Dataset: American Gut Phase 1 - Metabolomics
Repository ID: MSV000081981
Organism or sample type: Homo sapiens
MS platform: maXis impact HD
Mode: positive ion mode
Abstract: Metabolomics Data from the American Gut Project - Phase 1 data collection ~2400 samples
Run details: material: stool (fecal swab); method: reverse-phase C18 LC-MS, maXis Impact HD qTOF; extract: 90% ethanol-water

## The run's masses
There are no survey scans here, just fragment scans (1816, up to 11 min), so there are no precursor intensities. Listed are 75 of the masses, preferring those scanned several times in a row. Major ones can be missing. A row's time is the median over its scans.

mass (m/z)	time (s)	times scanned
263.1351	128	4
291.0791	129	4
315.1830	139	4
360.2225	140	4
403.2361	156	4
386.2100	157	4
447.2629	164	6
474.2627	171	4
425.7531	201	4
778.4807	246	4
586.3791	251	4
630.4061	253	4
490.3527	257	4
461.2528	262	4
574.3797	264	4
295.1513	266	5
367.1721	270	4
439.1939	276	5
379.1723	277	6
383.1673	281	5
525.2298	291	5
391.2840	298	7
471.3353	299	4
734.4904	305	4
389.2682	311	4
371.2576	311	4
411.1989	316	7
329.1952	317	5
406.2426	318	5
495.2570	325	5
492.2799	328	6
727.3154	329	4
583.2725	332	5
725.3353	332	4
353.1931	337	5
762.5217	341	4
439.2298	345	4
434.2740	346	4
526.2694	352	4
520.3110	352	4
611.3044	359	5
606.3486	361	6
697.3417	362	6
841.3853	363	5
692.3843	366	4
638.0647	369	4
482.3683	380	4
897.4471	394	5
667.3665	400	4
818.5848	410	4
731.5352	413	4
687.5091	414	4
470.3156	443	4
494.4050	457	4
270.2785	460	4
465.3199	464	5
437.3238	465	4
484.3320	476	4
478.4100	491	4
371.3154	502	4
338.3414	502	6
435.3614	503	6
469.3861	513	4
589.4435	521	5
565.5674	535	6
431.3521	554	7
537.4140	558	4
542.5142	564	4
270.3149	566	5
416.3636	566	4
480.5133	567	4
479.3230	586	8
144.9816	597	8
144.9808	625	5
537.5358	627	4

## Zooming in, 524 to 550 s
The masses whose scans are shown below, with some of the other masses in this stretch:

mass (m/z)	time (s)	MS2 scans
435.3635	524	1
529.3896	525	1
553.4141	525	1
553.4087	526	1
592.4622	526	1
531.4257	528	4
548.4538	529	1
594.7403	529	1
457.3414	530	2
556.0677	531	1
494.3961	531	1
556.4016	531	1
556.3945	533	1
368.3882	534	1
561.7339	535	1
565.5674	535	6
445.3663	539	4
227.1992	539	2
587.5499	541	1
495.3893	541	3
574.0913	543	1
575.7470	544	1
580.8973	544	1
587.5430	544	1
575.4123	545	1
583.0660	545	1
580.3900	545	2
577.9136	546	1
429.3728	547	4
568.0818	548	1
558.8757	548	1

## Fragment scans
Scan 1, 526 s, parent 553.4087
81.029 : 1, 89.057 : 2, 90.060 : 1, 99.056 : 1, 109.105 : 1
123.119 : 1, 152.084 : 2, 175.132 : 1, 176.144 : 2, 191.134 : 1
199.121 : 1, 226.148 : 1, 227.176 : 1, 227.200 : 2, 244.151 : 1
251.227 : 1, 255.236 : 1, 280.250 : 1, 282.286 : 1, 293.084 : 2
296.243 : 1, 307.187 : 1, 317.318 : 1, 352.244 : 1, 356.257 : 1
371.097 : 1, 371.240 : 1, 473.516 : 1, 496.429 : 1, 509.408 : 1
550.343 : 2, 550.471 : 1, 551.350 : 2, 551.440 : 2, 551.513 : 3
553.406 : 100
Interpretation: Tentative composition C30H58NaO7+. This scan alone may not settle the call.

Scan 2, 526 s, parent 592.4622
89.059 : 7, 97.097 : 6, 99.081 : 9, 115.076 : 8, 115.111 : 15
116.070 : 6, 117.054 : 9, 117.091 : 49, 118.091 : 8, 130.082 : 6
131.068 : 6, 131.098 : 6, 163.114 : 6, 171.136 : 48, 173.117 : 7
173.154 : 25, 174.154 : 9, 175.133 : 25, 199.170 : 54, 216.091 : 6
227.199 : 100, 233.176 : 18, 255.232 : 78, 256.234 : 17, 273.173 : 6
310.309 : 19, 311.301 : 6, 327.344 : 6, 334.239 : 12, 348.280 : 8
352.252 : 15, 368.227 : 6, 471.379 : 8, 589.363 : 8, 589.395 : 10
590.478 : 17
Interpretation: Small ions: 117.091 C6H13O2+, 117.054 C5H9O3+, 116.070 C5H10NO2+, 115.076 C6H11O2+, 99.081 C6H11O+, 89.059 C4H9O2+.

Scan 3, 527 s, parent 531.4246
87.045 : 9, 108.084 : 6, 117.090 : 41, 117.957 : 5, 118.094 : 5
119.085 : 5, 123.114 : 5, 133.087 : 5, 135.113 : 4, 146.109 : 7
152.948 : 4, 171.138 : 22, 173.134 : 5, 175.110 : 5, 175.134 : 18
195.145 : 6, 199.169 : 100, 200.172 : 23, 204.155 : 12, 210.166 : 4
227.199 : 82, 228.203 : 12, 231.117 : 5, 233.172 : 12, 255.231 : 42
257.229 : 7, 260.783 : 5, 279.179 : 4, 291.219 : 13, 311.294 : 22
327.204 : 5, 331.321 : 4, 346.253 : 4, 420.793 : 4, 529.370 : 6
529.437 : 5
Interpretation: Tentative composition C30H59O7+. This scan alone may not settle the call.
Peak assignments: 331.321 C20H43O3+; 311.294 C20H39O2+; 279.179 C13H27O6+; 255.231 C16H31O2+; 227.199 C14H27O2+; 199.169 C12H23O2+; 171.138 C10H19O2+; 119.085 C9H11+

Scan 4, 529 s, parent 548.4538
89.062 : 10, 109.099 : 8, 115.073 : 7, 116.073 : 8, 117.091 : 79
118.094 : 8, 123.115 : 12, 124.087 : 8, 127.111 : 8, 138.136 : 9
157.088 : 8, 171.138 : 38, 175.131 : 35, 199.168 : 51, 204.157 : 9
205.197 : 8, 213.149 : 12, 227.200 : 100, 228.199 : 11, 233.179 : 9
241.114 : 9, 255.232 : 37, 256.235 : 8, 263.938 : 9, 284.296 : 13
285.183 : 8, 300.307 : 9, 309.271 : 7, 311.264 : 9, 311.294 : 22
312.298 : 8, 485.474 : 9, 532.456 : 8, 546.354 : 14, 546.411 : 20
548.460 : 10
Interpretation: Tentative composition C30H62NO7+.
Peak assignments: 311.294 C20H39O2+; 285.183 C19H25O2+; 284.296 C18H38NO+; 255.232 C16H31O2+; 227.200 C14H27O2+; 213.149 C12H21O3+; 199.168 C12H23O2+; 171.138 C10H19O2+; 127.111 C8H15O+; 117.091 C6H13O2+

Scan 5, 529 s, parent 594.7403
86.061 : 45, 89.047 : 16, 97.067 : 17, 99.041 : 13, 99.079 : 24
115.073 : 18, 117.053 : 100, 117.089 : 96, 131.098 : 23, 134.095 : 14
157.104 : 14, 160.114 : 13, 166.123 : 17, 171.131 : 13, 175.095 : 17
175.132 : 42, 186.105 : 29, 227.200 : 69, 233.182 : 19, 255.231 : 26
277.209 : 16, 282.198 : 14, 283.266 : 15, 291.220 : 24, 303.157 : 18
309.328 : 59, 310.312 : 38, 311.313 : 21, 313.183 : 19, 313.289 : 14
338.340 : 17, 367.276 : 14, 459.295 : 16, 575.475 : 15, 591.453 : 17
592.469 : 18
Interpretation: Small ions: 166.123 C10H16NO+, 134.095 C9H12N+, 117.053 C5H9O3+.

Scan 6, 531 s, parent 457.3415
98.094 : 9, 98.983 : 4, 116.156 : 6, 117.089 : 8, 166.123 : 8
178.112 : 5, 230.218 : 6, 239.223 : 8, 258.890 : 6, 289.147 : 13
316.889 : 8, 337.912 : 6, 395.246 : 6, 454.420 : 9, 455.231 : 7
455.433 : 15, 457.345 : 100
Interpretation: Tentative composition C28H45N2O3+. This scan alone may not settle the call.

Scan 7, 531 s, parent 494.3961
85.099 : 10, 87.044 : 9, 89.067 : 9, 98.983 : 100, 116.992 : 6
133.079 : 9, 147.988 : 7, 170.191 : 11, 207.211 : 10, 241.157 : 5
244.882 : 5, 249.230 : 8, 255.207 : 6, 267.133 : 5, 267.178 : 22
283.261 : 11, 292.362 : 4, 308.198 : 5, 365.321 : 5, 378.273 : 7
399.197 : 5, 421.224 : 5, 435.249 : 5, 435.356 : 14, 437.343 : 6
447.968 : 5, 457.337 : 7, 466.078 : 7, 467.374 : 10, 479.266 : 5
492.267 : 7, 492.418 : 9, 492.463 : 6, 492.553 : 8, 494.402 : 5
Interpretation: Tentative composition C26H57NO5P+. This scan alone may not settle the call.
Peak assignments: 308.198 C14H31NO4P+ loss of C12H26O; 207.211 C15H27+; 98.983 H4O4P+; 87.044 C4H7O2+

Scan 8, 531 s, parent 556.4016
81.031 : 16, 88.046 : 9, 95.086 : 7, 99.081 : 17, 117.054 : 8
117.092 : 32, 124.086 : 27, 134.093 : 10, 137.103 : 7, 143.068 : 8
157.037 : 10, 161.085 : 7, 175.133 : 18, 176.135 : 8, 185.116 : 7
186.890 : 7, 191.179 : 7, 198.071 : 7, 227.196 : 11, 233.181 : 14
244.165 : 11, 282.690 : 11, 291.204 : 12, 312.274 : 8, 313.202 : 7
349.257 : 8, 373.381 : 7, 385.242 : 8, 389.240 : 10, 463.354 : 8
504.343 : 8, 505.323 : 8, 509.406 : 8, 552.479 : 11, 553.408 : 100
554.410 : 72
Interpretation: Small ions: 124.086 C6H10N3+, 117.092 C6H13O2+, 117.054 C5H9O3+, 99.081 C6H11O+, 95.086 C7H11+.

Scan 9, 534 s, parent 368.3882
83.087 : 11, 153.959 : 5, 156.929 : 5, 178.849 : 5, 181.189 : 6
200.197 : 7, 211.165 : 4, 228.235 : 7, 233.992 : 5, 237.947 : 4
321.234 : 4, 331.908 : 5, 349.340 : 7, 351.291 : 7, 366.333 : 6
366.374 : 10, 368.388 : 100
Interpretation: Tentative composition C24H50NO+. This scan alone may not settle the call.

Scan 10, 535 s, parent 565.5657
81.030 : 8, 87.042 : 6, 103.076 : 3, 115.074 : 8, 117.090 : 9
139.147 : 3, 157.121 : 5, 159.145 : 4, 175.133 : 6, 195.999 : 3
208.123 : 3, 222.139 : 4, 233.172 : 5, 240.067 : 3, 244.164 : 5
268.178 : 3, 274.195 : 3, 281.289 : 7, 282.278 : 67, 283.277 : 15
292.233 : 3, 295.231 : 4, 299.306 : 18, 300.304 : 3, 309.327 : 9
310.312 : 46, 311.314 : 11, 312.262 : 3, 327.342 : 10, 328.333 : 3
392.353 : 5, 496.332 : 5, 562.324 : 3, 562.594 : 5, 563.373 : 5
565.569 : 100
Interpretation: Likely formula C36H72N2O2 ([M+H]+, ion C36H73N2O2+).
Peak assignments: 565.569 C36H73N2O2+ precursor; 309.327 C20H41N2+; 299.306 C18H39N2O+; 282.278 C18H36NO+; 117.090 C6H13O2+; 115.074 C6H11O2+
Candidates for C36H72N2O2 [M+H]+, with the chance of each: N-[2-(hexadecanoylamino)ethyl]octadecanamide, CCCCCCCCCCCCCCCCCC(=O)NCCNC(=O)CCCCCCCCCCCCCCC: 29%; N-[4-(hexadecanoylamino)butyl]hexadecanamide, CCCCCCCCCCCCCCCC(=O)NCCCCNC(=O)CCCCCCCCCCCCCCC: 12%; something else: 59%

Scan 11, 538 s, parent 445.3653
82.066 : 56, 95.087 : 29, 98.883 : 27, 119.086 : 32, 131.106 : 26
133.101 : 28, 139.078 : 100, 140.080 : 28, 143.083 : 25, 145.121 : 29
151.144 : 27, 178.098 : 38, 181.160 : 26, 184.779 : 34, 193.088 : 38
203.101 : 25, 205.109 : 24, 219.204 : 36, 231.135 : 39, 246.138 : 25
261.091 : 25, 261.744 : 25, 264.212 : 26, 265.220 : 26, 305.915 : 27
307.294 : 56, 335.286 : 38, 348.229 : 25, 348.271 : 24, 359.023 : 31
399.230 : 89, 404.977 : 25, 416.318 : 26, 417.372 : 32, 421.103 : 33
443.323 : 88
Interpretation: Tentative composition C29H49O3+. This scan alone may not settle the call.

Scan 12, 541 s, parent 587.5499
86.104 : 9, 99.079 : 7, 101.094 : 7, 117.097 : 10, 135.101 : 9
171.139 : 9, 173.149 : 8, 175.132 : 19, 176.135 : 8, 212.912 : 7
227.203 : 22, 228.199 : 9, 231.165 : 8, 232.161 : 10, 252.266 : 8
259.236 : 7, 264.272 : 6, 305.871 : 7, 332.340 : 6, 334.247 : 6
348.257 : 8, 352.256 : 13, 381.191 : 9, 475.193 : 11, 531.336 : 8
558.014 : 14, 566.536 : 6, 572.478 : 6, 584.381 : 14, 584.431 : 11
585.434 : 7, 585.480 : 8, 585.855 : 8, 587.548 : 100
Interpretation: Tentative composition C36H72N2NaO2+. Another ion of the same compound would help confirm this.

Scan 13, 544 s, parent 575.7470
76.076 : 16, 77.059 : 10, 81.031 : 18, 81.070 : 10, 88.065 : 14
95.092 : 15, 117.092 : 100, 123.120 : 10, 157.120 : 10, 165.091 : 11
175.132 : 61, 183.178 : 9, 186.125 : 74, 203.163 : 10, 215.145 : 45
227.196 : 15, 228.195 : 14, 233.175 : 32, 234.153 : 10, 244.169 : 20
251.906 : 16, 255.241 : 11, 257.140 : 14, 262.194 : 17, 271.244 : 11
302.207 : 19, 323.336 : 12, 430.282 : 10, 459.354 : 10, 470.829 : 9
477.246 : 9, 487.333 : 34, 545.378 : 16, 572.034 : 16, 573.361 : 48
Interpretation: Small ions: 117.092 C6H13O2+, 81.070 C6H9+, 77.059 C3H9O2+, 76.076 C3H10NO+.

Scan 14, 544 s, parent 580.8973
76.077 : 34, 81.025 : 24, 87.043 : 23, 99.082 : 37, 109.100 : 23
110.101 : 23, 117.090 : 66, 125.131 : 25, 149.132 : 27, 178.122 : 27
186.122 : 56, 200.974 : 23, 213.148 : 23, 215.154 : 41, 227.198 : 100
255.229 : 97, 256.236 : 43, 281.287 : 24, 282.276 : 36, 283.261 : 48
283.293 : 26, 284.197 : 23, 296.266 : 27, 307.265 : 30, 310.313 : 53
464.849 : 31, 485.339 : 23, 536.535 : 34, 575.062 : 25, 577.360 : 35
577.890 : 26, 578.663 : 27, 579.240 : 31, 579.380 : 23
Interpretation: Small ions: 149.132 C11H17+, 125.131 C9H17+, 109.100 C8H13+, 76.077 C3H10NO+.

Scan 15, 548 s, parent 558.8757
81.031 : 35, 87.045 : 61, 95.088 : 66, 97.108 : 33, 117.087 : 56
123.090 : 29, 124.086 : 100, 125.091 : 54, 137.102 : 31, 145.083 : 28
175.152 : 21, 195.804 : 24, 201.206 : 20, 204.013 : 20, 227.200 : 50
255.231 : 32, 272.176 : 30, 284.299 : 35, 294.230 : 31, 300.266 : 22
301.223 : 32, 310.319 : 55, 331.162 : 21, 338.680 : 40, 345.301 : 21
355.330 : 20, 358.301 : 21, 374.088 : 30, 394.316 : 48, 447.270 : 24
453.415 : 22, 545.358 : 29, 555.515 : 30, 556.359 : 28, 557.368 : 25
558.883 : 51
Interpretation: Small ions: 124.086 C6H10N3+, 87.045 C4H7O2+.

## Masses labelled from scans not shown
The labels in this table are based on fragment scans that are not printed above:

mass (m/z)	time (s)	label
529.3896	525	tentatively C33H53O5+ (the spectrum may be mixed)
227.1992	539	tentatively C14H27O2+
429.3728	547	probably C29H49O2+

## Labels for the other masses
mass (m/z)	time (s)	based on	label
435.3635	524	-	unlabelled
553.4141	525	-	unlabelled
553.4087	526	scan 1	tentatively C30H58NaO7+
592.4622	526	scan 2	unlabelled
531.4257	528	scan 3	tentatively C30H59O7+
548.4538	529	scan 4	tentatively C30H62NO7+
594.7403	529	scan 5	unlabelled
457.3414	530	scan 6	tentatively C28H45N2O3+
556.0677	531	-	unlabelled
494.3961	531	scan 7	tentatively C26H57NO5P+
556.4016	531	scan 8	unlabelled
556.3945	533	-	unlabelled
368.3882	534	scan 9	tentatively C24H50NO+
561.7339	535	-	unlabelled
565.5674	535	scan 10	probably C36H72N2O2 [M+H]+
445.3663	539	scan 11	tentatively C29H49O3+
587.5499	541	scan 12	tentatively C36H72N2NaO2+
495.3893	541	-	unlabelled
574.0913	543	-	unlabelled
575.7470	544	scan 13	unlabelled
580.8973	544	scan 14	unlabelled
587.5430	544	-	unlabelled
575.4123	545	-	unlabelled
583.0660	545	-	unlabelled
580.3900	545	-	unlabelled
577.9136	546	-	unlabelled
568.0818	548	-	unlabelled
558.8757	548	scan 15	unlabelled